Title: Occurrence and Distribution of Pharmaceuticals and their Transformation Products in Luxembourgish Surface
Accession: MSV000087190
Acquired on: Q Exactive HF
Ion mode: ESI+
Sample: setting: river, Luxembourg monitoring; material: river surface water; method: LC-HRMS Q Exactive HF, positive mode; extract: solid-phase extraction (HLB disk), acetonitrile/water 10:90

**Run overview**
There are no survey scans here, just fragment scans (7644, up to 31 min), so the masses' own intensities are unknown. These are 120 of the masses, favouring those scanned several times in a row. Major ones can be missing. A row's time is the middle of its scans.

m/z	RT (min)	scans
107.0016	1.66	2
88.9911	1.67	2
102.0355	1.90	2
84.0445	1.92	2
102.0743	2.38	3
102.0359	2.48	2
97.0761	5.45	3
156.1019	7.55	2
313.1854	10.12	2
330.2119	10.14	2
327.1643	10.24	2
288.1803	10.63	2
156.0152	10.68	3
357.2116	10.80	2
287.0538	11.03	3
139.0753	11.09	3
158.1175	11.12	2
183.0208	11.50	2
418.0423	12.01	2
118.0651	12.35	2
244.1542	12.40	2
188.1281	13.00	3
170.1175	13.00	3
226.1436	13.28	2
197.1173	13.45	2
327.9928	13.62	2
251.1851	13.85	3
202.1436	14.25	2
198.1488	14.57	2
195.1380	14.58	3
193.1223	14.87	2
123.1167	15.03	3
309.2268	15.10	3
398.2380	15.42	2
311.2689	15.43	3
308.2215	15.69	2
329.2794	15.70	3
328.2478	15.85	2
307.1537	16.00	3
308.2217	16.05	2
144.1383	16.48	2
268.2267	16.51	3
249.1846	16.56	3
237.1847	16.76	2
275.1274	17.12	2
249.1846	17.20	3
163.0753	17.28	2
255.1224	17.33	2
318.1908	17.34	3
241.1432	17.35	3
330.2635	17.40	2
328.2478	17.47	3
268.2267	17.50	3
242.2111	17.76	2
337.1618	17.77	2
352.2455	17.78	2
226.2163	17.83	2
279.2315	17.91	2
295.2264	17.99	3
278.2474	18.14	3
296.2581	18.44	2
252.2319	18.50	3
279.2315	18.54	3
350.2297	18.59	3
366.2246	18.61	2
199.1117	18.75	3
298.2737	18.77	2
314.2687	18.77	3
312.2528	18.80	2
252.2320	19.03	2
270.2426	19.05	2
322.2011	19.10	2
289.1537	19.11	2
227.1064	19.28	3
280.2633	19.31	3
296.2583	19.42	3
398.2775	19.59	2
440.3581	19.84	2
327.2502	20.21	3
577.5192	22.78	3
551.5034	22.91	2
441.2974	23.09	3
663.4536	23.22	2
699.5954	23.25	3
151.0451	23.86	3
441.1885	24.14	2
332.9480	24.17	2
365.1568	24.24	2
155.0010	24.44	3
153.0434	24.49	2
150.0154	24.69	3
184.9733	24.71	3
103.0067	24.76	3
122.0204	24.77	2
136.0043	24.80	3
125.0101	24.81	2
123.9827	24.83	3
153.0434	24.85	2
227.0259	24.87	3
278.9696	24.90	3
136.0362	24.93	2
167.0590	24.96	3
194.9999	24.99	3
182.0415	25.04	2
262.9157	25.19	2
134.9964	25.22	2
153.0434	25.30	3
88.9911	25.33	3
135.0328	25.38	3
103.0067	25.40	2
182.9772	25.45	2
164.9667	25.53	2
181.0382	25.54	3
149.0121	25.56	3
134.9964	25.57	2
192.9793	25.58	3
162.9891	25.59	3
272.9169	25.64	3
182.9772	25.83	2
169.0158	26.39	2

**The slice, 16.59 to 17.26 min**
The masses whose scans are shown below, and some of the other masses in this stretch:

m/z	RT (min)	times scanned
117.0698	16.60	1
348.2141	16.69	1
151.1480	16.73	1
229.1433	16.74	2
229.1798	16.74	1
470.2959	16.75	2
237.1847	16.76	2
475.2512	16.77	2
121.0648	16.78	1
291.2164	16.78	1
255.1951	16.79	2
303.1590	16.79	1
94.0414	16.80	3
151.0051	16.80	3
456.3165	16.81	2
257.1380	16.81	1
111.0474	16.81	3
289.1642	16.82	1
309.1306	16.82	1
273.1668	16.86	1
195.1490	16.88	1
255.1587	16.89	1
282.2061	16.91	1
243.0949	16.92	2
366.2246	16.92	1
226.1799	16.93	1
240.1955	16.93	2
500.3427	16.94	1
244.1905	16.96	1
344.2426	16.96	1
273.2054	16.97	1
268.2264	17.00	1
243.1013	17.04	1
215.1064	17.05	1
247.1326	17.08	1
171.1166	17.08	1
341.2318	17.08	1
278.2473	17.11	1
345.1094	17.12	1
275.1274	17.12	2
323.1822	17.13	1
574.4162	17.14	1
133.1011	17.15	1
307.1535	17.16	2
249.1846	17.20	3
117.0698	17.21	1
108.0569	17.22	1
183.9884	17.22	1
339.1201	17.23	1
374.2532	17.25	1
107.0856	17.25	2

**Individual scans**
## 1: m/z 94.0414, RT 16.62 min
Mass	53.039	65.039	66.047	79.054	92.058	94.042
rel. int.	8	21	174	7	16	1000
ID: Neutral losses: CO to 66.047. Small ions: 65.039 C5H5+.

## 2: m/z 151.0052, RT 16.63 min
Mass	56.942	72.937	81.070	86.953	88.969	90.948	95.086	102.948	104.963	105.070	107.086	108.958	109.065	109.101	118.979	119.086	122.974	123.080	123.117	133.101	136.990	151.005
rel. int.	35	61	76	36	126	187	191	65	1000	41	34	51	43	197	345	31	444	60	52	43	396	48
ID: Reads as inorganic or metal-containing ion.

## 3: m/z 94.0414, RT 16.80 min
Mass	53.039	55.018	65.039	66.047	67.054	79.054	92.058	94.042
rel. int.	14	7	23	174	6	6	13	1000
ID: Neutral losses: CO to 66.047. Small ions: 65.039 C5H5+, 53.039 C4H5+.

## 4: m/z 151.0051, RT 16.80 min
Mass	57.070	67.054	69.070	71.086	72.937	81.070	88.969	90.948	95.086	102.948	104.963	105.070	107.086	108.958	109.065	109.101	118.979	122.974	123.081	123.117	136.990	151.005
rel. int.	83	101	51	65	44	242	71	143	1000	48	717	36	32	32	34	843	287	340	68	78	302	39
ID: Reads as inorganic or metal-containing ion.

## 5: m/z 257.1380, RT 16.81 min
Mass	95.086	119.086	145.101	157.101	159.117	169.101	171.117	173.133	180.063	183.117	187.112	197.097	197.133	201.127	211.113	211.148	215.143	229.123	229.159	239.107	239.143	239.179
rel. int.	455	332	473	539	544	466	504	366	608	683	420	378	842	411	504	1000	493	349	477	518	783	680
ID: Neutral losses: C6H10O5 to 95.086. Small ions: 171.117 C13H15+, 157.101 C12H13+, 145.101 C11H13+, 119.086 C9H11+, 95.086 C7H11+.

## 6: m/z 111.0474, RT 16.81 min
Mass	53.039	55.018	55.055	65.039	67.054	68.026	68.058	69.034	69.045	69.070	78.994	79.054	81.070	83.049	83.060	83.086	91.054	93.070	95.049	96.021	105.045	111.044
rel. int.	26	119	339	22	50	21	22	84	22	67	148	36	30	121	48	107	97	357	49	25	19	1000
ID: No confident match or formula.

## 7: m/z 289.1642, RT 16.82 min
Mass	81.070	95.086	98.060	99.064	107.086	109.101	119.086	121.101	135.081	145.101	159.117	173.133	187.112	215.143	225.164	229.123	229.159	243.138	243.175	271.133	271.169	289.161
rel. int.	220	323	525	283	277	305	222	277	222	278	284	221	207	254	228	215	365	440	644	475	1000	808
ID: Ion formula probably C14H25O6+. This ion alone may not settle the call.

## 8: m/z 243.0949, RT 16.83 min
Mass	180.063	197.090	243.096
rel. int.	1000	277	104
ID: [M+H]+ of C8H13F3N2O3; best candidate, uncertain: N(6)-trifluoroacetyl-lysine, NC(CCCCNC(=O)C(F)(F)F)C(=O)O.
Ranked candidates for C8H13F3N2O3 [M+H]+:
  N(6)-trifluoroacetyl-lysine, NC(CCCCNC(=O)C(F)(F)F)C(=O)O, p=0.64
  not listed, p=0.36
Peaks:
  243.096 = C8H14F3N2O3+ precursor
  197.090 = C7H12F3N2O+ (CH2O2 lost)
  180.063 = C7H9F3NO+ (CH5NO2 lost)

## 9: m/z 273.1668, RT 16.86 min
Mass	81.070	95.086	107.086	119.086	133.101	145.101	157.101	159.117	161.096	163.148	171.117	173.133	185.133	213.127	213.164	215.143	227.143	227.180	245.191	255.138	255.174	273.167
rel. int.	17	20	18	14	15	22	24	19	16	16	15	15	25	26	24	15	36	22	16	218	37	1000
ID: Small ions: 173.133 C13H17+, 171.117 C13H15+, 163.148 C12H19+, 159.117 C12H15+, 157.101 C12H13+, 145.101 C11H13+, 133.101 C10H13+, 119.086 C9H11+, 107.086 C8H11+, 95.086 C7H11+, 81.070 C6H9+.

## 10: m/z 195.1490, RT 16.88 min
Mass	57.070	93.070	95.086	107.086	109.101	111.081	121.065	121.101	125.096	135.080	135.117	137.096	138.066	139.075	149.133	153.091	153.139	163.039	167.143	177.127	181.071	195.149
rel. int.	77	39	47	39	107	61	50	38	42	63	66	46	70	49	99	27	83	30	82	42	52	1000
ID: Ion formula probably C11H19N2O+.
Peaks:
  195.149 = C11H19N2O+ precursor
  153.139 = C9H17N2+ (C2H2O lost)
  137.096 = C9H13O+ (C2H6N2 lost)
  135.117 = C10H15+ (CH4N2O lost)
  135.080 = C9H11O+ (C2H8N2 lost)
  125.096 = C8H13O+ (C3H6N2 lost)
  121.101 = C9H13+ (C2H6N2O lost)
  121.065 = C8H9O+ (C3H10N2 lost)
  111.081 = C7H11O+ (C4H8N2 lost)
  109.101 = C8H13+ (C3H6N2O lost)
  107.086 = C8H11+ (C3H8N2O lost)
  95.086 = C7H11+ (C4H8N2O lost)
  93.070 = C7H9+ (C4H10N2O lost)
  57.070 = C4H9+ (C7H10N2O lost)

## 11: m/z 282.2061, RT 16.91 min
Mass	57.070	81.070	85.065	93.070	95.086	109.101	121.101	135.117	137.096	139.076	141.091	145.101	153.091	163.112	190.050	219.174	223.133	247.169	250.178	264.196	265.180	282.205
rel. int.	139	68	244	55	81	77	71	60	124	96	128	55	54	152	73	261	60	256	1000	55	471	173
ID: Ion formula probably C16H28NO3+.
Peaks:
  282.205 = C16H28NO3+ precursor
  265.180 = C16H25O3+ (NH3 lost)
  264.196 = C16H26NO2+ (H2O lost)
  247.169 = C16H23O2+ (H2O + NH3 lost)
  223.133 = C13H19O3+ (C3H9N lost)
  219.174 = C15H23O+ (CH5NO2 lost)
  163.112 = C11H15O+ (C5H13NO2 lost)
  153.091 = C9H13O2+ (C7H15NO lost)
  145.101 = C11H13+
  141.091 = C8H13O2+ (C8H15NO lost)
  139.076 = C8H11O2+ (C8H17NO lost)
  137.096 = C9H13O+ (C7H15NO2 lost)
  135.117 = C10H15+ (C6H13NO3 lost)
  121.101 = C9H13+ (C7H15NO3 lost)
  109.101 = C8H13+ (C8H15NO3 lost)
  95.086 = C7H11+ (C9H17NO3 lost)
  93.070 = C7H9+ (C9H19NO3 lost)
  85.065 = C5H9O+ (C11H19NO2 lost)
  81.070 = C6H9+
  57.070 = C4H9+

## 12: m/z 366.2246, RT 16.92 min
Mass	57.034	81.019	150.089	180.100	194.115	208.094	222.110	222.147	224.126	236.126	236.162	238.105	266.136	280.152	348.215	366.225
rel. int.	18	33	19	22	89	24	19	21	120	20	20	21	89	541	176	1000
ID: C18H33NNaO5+; most likely C18H33NO5 as [M+Na]+. No structure assigned.
Peaks:
  366.225 = C18H33NNaO5+ precursor
  348.215 = C18H31NNaO4+ (H2O lost)
  280.152 = C13H23NNaO4+ (C5H10O lost)
  266.136 = C12H21NNaO4+ (C6H12O lost)
  224.126 = C10H19NNaO3+ (C8H14O2 lost)
  208.094 = C9H15NNaO3+ (C9H18O2 lost)
  194.115 = C9H17NNaO2+ (C9H16O3 lost)
  180.100 = C8H15NNaO2+ (C10H18O3 lost)

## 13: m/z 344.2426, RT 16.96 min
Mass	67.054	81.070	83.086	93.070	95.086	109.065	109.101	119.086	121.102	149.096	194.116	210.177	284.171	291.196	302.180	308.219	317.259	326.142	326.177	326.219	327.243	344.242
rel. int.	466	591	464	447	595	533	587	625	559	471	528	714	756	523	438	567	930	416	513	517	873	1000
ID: Comes out with scan 12, and the two masses fit one molecule, C18H33NO5, as [M+Na]+ there and [M+H]+ here. The ion is then C18H34NO5+.

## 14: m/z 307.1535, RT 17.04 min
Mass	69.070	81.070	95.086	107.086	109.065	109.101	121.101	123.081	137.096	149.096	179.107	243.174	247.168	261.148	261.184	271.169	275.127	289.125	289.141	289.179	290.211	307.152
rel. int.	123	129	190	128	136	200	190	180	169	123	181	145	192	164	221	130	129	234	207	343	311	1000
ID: Neutral losses: CH4O to 275.127, CH2O2 to 261.148. Small ions: 149.096 C10H13O+, 137.096 C9H13O+, 123.081 C8H11O+, 121.101 C9H13+, 109.101 C8H13+, 109.065 C7H9O+, 107.086 C8H11+, 95.086 C7H11+, 81.070 C6H9+, 69.070 C5H9+.

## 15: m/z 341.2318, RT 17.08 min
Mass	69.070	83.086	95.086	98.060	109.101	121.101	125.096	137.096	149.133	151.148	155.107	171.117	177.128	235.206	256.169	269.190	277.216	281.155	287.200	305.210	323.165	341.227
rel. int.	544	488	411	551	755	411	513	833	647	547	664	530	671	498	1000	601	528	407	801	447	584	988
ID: Composition C19H33O5+; not identified further.
Peaks:
  305.210 = C19H29O3+ (2 H2O lost)
  287.200 = C19H27O2+ (3 H2O lost)
  277.216 = C18H29O2+ (CH2O2 + H2O lost)
  269.190 = C19H25O+
  235.206 = C16H27O+ (C3H6O4 lost)
  177.128 = C12H17O+ (C7H16O4 lost)
  171.117 = C13H15+
  155.107 = C9H15O2+ (C10H18O3 lost)
  151.148 = C11H19+ (C8H14O5 lost)
  149.133 = C11H17+ (C8H16O5 lost)
  137.096 = C9H13O+
  125.096 = C8H13O+
  121.101 = C9H13+
  109.101 = C8H13+
  95.086 = C7H11+
  83.086 = C6H11+
  69.070 = C5H9+

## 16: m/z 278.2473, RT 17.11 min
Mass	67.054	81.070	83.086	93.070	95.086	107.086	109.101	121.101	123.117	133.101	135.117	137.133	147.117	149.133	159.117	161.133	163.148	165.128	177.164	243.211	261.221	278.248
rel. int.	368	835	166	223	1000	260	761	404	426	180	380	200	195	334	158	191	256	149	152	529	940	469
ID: Probably FA 18:3 amide, C18H31NO, as [M+H]+.
Peaks:
  278.248 = C18H32NO+ precursor
  261.221 = C18H29O+ (NH3 lost)
  243.211 = C18H27+ (H2O + NH3 lost)
  177.164 = C13H21+ (C5H11NO lost)
  165.128 = C11H17O+ (C7H15N lost)
  163.148 = C12H19+ (C6H13NO lost)
  161.133 = C12H17+ (C6H15NO lost)
  149.133 = C11H17+ (C7H15NO lost)
  147.117 = C11H15+ (C7H17NO lost)
  137.133 = C10H17+ (C8H15NO lost)
  135.117 = C10H15+ (C8H17NO lost)
  133.101 = C10H13+ (C8H19NO lost)
  123.117 = C9H15+ (C9H17NO lost)
  121.101 = C9H13+ (C9H19NO lost)
  109.101 = C8H13+ (C10H19NO lost)
  107.086 = C8H11+ (C10H21NO lost)
  95.086 = C7H11+ (C11H21NO lost)
  93.070 = C7H9+ (C11H23NO lost)
  83.086 = C6H11+ (C12H21NO lost)
  81.070 = C6H9+ (C12H23NO lost)
  67.054 = C5H7+

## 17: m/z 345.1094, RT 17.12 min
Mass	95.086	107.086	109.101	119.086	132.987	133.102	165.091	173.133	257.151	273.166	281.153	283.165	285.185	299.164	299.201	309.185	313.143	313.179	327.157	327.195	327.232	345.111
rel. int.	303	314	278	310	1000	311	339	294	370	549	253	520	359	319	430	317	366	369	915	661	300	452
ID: Small ions: 173.133 C13H17+, 133.102 C10H13+, 119.086 C9H11+, 109.101 C8H13+, 107.086 C8H11+, 95.086 C7H11+.

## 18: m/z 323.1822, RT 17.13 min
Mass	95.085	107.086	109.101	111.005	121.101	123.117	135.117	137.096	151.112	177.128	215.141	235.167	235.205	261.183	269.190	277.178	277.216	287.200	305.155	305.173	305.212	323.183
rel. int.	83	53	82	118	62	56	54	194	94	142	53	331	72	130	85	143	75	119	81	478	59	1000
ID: Neutral losses: H2O to 305.173, CH2O2 to 277.178. Small ions: 151.112 C10H15O+, 137.096 C9H13O+, 135.117 C10H15+, 123.117 C9H15+, 121.101 C9H13+, 109.101 C8H13+, 107.086 C8H11+, 95.085 C7H11+.

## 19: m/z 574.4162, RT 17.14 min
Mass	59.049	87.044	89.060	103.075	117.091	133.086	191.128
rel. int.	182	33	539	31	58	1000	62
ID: C27H60NO11+; most likely C27H56O11 as [M+NH4]+. No structure assigned.
Ranked candidates for C27H56O11 [M+NH4]+:
  CC(CO)OCC(C)OCC(C)OCC(C)OCC(C)OCC(C)OCC(C)OCCOCCOCCO (in silico), p=0.14
  not listed, p=0.86
Peaks:
  191.128 = C9H19O4+
  133.086 = C6H13O3+
  117.091 = C6H13O2+
  89.060 = C4H9O2+
  59.049 = C3H7O+

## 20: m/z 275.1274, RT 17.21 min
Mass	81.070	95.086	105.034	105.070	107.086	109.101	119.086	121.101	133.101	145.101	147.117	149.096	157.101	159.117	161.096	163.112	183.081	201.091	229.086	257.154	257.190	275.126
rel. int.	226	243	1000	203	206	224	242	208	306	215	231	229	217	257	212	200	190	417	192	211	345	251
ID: Composition C16H19O4+; not identified further. A better scan would help confirm this.
Peaks:
  275.126 = C16H19O4+ precursor
  229.086 = C14H13O3+ (C2H6O lost)
  201.091 = C13H13O2+ (C3H6O2 lost)
  183.081 = C13H11O+ (C3H8O3 lost)
  163.112 = C11H15O+ (C5H4O3 lost)
  161.096 = C11H13O+ (C5H6O3 lost)
  159.117 = C12H15+ (C4H4O4 lost)
  157.101 = C12H13+ (C4H6O4 lost)
  149.096 = C10H13O+ (C6H6O3 lost)
  147.117 = C11H15+ (C5H4O4 lost)
  145.101 = C11H13+ (C5H6O4 lost)
  133.101 = C10H13+ (C6H6O4 lost)
  121.101 = C9H13+ (C7H6O4 lost)
  119.086 = C9H11+ (C7H8O4 lost)
  109.101 = C8H13+ (C8H6O4 lost)
  107.086 = C8H11+ (C8H8O4 lost)
  105.070 = C8H9+ (C8H10O4 lost)
  105.034 = C7H5O+ (C9H14O3 lost)
  95.086 = C7H11+ (C9H8O4 lost)
  81.070 = C6H9+ (C10H10O4 lost)

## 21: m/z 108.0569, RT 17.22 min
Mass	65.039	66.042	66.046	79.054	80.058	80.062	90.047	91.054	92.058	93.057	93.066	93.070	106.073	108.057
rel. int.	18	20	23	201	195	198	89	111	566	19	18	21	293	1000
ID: Neutral losses: H2O to 90.047, CO to 80.062. Small ions: 91.054 C7H7+, 79.054 C6H7+. Possible markers: 91.054 (benzyl or tropylium).

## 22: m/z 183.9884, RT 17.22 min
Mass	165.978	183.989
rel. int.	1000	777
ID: C7H6NOS2+; most likely C7H5NOS2 as [M+H]+. No structure assigned. A better scan would help confirm this.
Peaks:
  183.989 = C7H6NOS2+ precursor
  165.978 = C7H4NS2+ (H2O lost)

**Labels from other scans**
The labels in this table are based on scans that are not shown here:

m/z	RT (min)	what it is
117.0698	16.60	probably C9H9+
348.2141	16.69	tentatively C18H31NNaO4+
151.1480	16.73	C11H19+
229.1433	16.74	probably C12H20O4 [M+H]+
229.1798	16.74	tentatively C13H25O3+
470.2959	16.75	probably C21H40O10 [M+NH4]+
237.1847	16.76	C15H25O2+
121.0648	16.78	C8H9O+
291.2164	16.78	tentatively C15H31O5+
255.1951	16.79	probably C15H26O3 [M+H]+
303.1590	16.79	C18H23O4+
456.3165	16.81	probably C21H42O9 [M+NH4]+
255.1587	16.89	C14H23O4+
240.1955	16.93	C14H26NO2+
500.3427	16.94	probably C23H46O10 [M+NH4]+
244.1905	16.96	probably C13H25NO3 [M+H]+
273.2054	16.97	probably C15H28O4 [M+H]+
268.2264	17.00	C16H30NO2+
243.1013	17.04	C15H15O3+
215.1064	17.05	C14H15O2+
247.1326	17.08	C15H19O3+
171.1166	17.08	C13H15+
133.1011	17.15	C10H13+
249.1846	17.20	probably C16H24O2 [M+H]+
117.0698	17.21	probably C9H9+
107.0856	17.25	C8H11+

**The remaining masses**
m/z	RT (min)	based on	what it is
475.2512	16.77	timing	probably [M+Na]+ of the molecule that gives 470.2959 (C21H40O10)
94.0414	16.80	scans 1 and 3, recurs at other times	unlabelled (perhaps background, or a peak's tail)
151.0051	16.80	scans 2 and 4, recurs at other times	probably an inorganic or metal-containing ion (perhaps background, or a peak's tail)
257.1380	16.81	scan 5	unlabelled
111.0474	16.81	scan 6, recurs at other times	unlabelled (perhaps background, or a peak's tail)
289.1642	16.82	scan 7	tentatively C14H25O6+
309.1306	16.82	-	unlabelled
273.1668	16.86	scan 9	unlabelled
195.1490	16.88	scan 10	tentatively C11H19N2O+
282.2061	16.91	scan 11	tentatively C16H28NO3+
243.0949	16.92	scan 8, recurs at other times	tentatively N(6)-trifluoroacetyl-lysine, C8H13F3N2O3 [M+H]+ (perhaps background, or a peak's tail)
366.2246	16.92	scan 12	probably C18H33NO5 [M+Na]+
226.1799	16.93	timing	probably [M+H-H2O]+ of the molecule that gives 244.1905 (C13H25NO3)
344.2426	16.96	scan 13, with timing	probably [M+H]+ of the molecule that gives 366.2246 (C18H33NO5)
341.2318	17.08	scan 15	C19H33O5+
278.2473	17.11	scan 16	likely FA 18:3 amide, C18H31NO [M+H]+
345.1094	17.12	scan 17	unlabelled
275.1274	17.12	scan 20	probably C16H19O4+
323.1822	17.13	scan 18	unlabelled
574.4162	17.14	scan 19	probably C27H56O11 [M+NH4]+
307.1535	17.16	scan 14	unlabelled
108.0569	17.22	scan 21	unlabelled
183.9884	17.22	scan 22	probably C7H5NOS2 [M+H]+
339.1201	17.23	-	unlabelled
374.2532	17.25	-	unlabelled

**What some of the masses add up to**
- At 16.75 min, 2 masses probably come from one molecule, C21H40O10: 470.2959 [M+NH4]+ and 475.2512 [M+Na]+.
- At 16.92 min, 2 masses probably come from one molecule, C18H33NO5: 366.2246 [M+Na]+ and 344.2426 [M+H]+.
- At 16.96 min, 2 masses probably come from one molecule, C13H25NO3: 244.1905 [M+H]+ and 226.1799 [M+H-H2O]+.